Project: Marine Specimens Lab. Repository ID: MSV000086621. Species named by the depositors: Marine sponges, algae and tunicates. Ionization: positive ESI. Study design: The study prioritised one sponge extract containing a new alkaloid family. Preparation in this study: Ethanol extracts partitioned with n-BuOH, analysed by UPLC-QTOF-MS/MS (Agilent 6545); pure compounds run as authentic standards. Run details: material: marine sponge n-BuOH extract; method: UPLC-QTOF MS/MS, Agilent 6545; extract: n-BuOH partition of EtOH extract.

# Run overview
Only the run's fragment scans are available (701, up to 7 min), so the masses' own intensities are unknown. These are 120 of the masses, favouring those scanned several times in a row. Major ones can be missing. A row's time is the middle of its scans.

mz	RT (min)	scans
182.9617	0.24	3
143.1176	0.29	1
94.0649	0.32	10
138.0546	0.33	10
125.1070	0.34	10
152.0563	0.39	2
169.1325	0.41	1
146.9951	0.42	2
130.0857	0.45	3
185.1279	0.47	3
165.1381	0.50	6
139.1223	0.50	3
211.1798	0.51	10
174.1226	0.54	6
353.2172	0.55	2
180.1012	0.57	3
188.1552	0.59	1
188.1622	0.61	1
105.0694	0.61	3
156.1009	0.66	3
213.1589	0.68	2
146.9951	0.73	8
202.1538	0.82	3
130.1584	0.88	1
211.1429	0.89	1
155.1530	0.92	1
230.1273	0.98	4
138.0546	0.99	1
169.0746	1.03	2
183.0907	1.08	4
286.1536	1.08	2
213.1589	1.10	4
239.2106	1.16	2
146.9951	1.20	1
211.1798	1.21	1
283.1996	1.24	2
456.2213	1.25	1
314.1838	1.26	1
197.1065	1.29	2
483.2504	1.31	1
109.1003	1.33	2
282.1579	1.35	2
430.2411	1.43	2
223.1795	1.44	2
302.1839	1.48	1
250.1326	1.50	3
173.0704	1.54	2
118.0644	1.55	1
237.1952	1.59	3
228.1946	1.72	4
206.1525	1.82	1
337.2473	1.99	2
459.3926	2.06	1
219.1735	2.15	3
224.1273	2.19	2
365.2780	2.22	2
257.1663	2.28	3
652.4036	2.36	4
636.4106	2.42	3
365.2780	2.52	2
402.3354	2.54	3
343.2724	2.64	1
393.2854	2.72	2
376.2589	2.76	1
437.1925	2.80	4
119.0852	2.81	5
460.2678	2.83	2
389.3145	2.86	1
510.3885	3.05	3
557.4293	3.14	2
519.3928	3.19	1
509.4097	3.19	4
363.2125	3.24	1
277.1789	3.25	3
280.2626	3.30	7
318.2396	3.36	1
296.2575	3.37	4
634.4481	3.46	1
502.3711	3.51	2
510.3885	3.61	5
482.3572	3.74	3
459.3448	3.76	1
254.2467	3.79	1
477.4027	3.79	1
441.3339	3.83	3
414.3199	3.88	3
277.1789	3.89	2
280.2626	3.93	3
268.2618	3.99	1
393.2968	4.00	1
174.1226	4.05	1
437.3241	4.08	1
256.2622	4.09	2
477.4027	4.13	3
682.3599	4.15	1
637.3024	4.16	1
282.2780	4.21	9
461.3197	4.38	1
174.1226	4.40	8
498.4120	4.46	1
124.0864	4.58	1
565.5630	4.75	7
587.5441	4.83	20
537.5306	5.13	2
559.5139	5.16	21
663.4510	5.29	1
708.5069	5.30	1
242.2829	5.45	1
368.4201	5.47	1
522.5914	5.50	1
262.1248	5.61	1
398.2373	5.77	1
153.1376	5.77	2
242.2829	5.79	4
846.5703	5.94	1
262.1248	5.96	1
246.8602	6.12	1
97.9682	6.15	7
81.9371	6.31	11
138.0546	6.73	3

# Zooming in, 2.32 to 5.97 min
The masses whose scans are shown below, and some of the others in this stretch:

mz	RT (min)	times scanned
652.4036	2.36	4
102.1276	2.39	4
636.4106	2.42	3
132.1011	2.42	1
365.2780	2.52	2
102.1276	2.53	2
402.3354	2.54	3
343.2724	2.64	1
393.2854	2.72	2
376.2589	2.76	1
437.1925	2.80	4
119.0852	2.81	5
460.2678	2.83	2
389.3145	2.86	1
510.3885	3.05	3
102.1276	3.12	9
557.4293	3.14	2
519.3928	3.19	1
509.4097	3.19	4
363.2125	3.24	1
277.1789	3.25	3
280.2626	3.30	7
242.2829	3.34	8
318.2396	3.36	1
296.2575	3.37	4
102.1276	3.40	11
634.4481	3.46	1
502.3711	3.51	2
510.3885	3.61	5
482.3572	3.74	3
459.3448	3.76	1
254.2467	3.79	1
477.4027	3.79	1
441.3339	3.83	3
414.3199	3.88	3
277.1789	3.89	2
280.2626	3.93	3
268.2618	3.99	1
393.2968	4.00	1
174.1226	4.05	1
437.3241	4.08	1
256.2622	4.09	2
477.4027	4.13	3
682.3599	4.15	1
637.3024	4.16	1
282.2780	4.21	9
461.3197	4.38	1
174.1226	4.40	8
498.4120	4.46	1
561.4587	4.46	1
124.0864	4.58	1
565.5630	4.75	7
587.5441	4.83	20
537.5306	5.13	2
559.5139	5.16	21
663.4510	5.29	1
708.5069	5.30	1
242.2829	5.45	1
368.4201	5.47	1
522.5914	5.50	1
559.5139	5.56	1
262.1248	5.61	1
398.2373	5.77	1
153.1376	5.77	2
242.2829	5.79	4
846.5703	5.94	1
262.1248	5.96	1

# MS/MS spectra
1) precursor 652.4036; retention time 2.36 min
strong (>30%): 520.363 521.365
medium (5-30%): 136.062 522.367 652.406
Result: Formula candidates: C35H58NO10+, score 0.32. Precursor loses C5H8O4 to 520.363.

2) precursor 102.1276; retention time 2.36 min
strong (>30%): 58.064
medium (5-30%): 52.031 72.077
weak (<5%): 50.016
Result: C6H16N+; most likely C6H15N as [M+H]+. No structure assigned. Class: Organonitrogen compounds.
Structure candidates for C6H15N [M+H]+, most likely first: Triethylamine, CCN(CC)CC: 36%; hexylamine, CCCCCCN: 8%; N,N-dimethylbutylamine, CCCCN(C)C: 4%; something else: 52%
Peaks: m/z 58.064 C3H8N+ (C3H8 lost)

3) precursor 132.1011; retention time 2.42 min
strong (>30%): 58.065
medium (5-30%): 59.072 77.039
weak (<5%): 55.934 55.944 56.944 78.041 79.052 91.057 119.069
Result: Composition C6H14NO2+; not identified further.
Peaks: m/z 58.065 C3H8N+ (C3H6O2 lost)

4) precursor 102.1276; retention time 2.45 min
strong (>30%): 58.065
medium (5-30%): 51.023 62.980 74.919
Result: C6H16N+; most likely C6H15N as [M+H]+. No structure assigned.
Structure candidates for C6H15N [M+H]+, most likely first: Triethylamine, CCN(CC)CC: 37%; Dipropylamine, CCCNCCC: 10%; 1,3-Dimethylbutylamine, CC(C)CC(C)N: 9%; N,N-dimethylbutylamine, CCCCN(C)C: 8%; something else: 36%
Peaks: m/z 58.065 C3H8N+ (C3H8 lost)

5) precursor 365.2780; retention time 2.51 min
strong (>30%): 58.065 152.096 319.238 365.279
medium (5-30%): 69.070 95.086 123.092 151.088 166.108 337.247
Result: Precursor loses C2H4 to 337.247, C2H6O to 319.238. Small ions: 123.092 C7H11N2+, 95.086 C7H11+, 69.070 C5H9+, 58.065 C3H8N+.

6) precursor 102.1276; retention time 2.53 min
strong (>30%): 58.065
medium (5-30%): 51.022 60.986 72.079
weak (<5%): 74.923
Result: C6H16N+; most likely C6H15N as [M+H]+. No structure assigned.
Structure candidates for C6H15N [M+H]+, most likely first: Triethylamine, CCN(CC)CC: 36%; hexylamine, CCCCCCN: 9%; N,N-dimethylbutylamine, CCCCN(C)C: 7%; something else: 48%
Peaks: m/z 58.065 C3H8N+ (C3H8 lost); m/z 72.079 C4H10N+ (C2H6 lost)

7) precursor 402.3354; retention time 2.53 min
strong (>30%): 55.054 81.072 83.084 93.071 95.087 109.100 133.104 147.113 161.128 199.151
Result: Tentative composition C26H44NO2+. Much of the strong signal is not assigned to this ion.

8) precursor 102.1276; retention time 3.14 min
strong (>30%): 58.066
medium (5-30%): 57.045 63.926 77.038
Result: C6H16N+; most likely C6H15N as [M+H]+. No structure assigned.
Structure candidates for C6H15N [M+H]+, most likely first: Triethylamine, CCN(CC)CC: 37%; Dipropylamine, CCCNCCC: 9%; 1,3-Dimethylbutylamine, CC(C)CC(C)N: 9%; N,N-dimethylbutylamine, CCCCN(C)C: 7%; something else: 38%
Peaks: m/z 58.066 C3H8N+ (C3H8 lost)

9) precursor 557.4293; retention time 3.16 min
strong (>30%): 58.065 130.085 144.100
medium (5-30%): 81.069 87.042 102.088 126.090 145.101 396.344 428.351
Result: Formula candidates: C34H57N2O4+, score 0.31. Small ions: 58.065 C3H8N+.

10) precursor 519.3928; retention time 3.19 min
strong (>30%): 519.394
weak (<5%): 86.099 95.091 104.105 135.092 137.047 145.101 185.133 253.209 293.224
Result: Small ions: 145.101 C11H13+.

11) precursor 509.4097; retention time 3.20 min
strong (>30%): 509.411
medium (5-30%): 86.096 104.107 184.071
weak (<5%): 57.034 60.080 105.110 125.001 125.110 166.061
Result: Small ions: 104.107 C5H14NO+, 86.096 C5H12N+, 60.080 C3H10N+, 57.034 C3H5O+.

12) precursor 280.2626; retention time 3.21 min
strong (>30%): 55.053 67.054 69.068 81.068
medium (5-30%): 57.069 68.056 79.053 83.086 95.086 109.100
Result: Composition C18H34NO+; not identified further.
Peaks: m/z 55.053 C4H7+; m/z 57.069 C4H9+; m/z 67.054 C5H7+; m/z 79.053 C6H7+; m/z 83.086 C6H11+ (C12H23NO lost); m/z 95.086 C7H11+ (C11H23NO lost); m/z 109.100 C8H13+ (C10H21NO lost)

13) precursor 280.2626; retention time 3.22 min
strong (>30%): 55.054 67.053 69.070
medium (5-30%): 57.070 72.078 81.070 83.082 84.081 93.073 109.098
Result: Composition C18H34NO+; not identified further.
Peaks: m/z 55.054 C4H7+; m/z 57.070 C4H9+; m/z 67.053 C5H7+; m/z 69.070 C5H9+; m/z 81.070 C6H9+ (C12H25NO lost); m/z 84.081 C5H10N+ (C13H24O lost)

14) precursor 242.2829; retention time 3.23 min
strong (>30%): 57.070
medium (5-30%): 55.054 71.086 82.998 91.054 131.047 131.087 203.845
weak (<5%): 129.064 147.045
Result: Composition C16H36N+; not identified further. Class: Organonitrogen compounds.
Peaks: m/z 55.054 C4H7+; m/z 57.070 C4H9+ (C12H27N lost); m/z 71.086 C5H11+ (C11H25N lost)

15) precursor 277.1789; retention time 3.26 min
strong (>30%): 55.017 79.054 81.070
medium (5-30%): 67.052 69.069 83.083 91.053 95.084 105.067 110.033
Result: Composition C17H25O3+; not identified further.
Peaks: m/z 55.017 C3H3O+; m/z 69.069 C5H9+; m/z 79.054 C6H7+ (C11H18O3 lost); m/z 81.070 C6H9+ (C11H16O3 lost); m/z 91.053 C7H7+ (C10H18O3 lost); m/z 95.084 C7H11+ (C10H14O3 lost)

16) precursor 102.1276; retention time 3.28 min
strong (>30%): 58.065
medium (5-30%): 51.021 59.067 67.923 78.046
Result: C6H16N+; most likely C6H15N as [M+H]+. No structure assigned.
Structure candidates for C6H15N [M+H]+, most likely first: Triethylamine, CCN(CC)CC: 36%; Dipropylamine, CCCNCCC: 11%; 1,3-Dimethylbutylamine, CC(C)CC(C)N: 10%; N,N-dimethylbutylamine, CCCCN(C)C: 9%; something else: 34%
Peaks: m/z 58.065 C3H8N+ (C3H8 lost)

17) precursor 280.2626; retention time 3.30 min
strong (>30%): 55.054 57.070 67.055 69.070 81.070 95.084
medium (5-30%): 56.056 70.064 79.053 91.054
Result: Composition C18H34NO+; not identified further.
Peaks: m/z 55.054 C4H7+; m/z 57.070 C4H9+; m/z 67.055 C5H7+; m/z 69.070 C5H9+; m/z 70.064 C4H8N+; m/z 79.053 C6H7+; m/z 81.070 C6H9+ (C12H25NO lost); m/z 91.054 C7H7+; m/z 95.084 C7H11+ (C11H23NO lost)

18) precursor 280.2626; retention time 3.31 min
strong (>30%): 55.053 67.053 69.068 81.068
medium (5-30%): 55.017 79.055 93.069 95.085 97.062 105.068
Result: Composition C18H34NO+; not identified further.
Peaks: m/z 55.017 C3H3O+; m/z 55.053 C4H7+; m/z 67.053 C5H7+; m/z 79.055 C6H7+; m/z 81.068 C6H9+ (C12H25NO lost); m/z 93.069 C7H9+ (C11H25NO lost); m/z 95.085 C7H11+ (C11H23NO lost); m/z 105.068 C8H9+

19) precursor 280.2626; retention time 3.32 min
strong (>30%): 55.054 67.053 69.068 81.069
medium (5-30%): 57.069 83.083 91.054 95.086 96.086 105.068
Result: Composition C18H34NO+; not identified further.
Peaks: m/z 55.054 C4H7+; m/z 57.069 C4H9+; m/z 67.053 C5H7+; m/z 69.068 C5H9+; m/z 81.069 C6H9+ (C12H25NO lost); m/z 91.054 C7H7+; m/z 95.086 C7H11+ (C11H23NO lost)

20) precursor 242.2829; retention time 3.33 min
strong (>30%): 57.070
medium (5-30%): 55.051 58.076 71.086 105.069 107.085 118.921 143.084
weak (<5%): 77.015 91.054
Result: Composition C16H36N+; not identified further.
Peaks: m/z 57.070 C4H9+ (C12H27N lost); m/z 71.086 C5H11+ (C11H25N lost)

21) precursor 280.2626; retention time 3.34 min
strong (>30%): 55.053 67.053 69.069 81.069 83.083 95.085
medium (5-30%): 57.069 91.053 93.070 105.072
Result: Composition C18H34NO+; not identified further.
Peaks: m/z 55.053 C4H7+; m/z 57.069 C4H9+; m/z 67.053 C5H7+; m/z 69.069 C5H9+; m/z 81.069 C6H9+ (C12H25NO lost); m/z 91.053 C7H7+; m/z 93.070 C7H9+ (C11H25NO lost); m/z 95.085 C7H11+ (C11H23NO lost)

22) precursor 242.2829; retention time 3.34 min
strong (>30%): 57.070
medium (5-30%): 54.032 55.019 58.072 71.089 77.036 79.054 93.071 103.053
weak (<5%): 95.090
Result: Composition C16H36N+; not identified further.
Peaks: m/z 57.070 C4H9+ (C12H27N lost)

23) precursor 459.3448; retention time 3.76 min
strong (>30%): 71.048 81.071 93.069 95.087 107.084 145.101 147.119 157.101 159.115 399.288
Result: Tentative composition C29H47O4+. Class: Steroids and steroid derivatives.
Peaks: m/z 71.048 C4H7O+; m/z 81.071 C6H9+; m/z 93.069 C7H9+; m/z 107.084 C8H11+; m/z 145.101 C11H13+; m/z 157.101 C12H13+; m/z 399.288 C26H39O3+ (C3H8O lost)

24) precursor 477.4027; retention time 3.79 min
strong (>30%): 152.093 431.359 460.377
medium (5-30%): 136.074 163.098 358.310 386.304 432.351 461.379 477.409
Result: Formula candidates: C29H53N2O3+, score 0.87. Under C29H53N2O3+: fragments: 460.377 C29H50NO3+, 431.359 C27H47N2O2+, 358.310 C24H40NO+. Precursor loses NH3 to 460.377.

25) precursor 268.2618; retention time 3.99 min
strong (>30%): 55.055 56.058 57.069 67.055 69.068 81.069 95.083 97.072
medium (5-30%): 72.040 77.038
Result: C17H34NO+; most likely C17H33NO as [M+H]+. No structure assigned.
Peaks: m/z 55.055 C4H7+; m/z 57.069 C4H9+; m/z 67.055 C5H7+; m/z 77.038 C6H5+; m/z 81.069 C6H9+ (C11H25NO lost)

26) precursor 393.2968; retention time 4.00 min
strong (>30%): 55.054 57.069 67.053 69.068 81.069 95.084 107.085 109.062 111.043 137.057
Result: Formula candidates: C22H42NaO4+, score 0.09. Small ions: 69.068 C5H9+, 57.069 C4H9+, 55.054 C4H7+.

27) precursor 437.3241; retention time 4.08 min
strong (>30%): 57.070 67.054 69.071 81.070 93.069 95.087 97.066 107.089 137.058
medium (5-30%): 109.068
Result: Small ions: 97.066 C6H9O+, 95.087 C7H11+, 69.071 C5H9+, 67.054 C5H7+, 57.070 C4H9+.

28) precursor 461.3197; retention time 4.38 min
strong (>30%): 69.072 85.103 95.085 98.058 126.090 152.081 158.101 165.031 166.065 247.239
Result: Unknown.

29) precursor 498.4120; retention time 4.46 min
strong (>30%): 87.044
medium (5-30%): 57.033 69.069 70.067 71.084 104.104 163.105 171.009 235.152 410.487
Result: Small ions: 87.044 C4H7O2+, 69.069 C5H9+, 57.033 C3H5O+.

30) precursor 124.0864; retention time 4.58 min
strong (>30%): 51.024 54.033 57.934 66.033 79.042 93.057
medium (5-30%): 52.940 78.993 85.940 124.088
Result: Tentative composition C6H10N3+.

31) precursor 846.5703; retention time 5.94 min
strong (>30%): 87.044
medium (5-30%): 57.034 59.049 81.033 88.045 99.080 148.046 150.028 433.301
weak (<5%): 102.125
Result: Small ions: 87.044 C4H7O2+, 59.049 C3H7O+, 57.034 C3H5O+.

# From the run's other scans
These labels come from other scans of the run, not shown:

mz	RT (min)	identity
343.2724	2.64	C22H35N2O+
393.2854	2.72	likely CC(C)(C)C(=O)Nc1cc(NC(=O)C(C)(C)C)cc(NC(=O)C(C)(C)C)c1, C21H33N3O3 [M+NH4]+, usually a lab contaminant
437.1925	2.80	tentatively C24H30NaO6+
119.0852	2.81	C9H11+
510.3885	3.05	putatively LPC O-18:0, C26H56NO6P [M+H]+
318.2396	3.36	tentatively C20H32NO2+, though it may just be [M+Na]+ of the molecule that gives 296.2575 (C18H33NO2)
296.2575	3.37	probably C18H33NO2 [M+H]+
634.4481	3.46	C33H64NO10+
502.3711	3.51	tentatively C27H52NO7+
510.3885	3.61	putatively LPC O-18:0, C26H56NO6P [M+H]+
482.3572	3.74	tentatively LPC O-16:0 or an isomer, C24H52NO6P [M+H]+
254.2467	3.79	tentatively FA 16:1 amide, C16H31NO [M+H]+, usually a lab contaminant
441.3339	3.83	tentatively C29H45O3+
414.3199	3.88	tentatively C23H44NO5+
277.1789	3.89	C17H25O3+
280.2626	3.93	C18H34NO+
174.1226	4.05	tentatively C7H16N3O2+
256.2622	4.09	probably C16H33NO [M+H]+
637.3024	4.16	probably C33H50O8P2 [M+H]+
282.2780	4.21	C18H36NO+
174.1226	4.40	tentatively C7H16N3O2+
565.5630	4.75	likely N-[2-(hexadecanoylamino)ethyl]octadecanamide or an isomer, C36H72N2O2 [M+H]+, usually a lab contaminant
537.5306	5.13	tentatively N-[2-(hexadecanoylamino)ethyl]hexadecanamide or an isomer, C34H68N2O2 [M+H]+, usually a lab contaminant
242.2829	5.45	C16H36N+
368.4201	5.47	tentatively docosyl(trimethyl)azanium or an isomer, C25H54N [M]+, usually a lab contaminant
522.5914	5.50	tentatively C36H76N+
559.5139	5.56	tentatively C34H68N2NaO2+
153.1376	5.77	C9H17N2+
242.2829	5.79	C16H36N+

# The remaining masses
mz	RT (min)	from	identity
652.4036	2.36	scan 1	unlabelled
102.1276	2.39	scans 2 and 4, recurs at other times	probably C6H15N [M+H]+ (perhaps background, or a peak's tail)
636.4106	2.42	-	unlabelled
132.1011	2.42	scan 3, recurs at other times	C6H14NO2+ (perhaps background, or a peak's tail)
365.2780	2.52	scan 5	unlabelled
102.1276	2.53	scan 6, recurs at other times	probably C6H15N [M+H]+ (perhaps background, or a peak's tail)
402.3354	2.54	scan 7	tentatively C26H44NO2+ (the spectrum may be mixed)
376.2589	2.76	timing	probably [M+H]+ of the molecule that gives 393.2854 (C21H33N3O3), usually a lab contaminant
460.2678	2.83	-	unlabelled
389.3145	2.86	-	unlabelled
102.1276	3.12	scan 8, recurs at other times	probably C6H15N [M+H]+ (perhaps background, or a peak's tail)
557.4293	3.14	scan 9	unlabelled
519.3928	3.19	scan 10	unlabelled
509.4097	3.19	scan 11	unlabelled
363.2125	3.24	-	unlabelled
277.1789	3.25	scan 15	C17H25O3+
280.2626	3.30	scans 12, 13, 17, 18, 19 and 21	C18H34NO+
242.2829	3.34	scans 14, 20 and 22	C16H36N+
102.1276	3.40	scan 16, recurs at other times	probably C6H15N [M+H]+ (perhaps background, or a peak's tail)
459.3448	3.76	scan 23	tentatively C29H47O4+
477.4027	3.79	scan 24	unlabelled
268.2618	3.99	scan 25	probably C17H33NO [M+H]+
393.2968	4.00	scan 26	unlabelled
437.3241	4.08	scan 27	unlabelled
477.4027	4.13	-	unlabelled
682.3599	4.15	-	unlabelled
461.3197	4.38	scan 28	unlabelled
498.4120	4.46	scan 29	unlabelled
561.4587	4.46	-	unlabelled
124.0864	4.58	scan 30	tentatively C6H10N3+
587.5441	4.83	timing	probably [M+Na]+ of the molecule that gives 565.5630 (likely N-[2-(hexadecanoylamino)ethyl]octadecanamide or an isomer), usually a lab contaminant
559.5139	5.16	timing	probably [M+Na]+ of the molecule that gives 537.5306 (tentatively N-[2-(hexadecanoylamino)ethyl]hexadecanamide or an isomer), usually a lab contaminant
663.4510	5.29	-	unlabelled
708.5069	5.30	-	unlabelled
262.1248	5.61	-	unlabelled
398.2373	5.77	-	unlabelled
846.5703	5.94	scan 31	unlabelled
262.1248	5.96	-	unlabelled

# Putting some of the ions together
- At 2.72 min, 2 masses probably come from one molecule, likely CC(C)(C)C(=O)Nc1cc(NC(=O)C(C)(C)C)cc(NC(=O)C(C)(C)C)c1 (C21H33N3O3), usually a lab contaminant: 393.2854 [M+NH4]+ and 376.2589 [M+H]+.
- At 4.75 min, 2 masses probably come from one molecule, likely N-[2-(hexadecanoylamino)ethyl]octadecanamide or an isomer (C36H72N2O2), usually a lab contaminant: 565.5630 [M+H]+ and 587.5441 [M+Na]+.
- At 5.13 min, 2 masses probably come from one molecule, tentatively N-[2-(hexadecanoylamino)ethyl]hexadecanamide or an isomer (C34H68N2O2), usually a lab contaminant: 537.5306 [M+H]+ and 559.5139 [M+Na]+.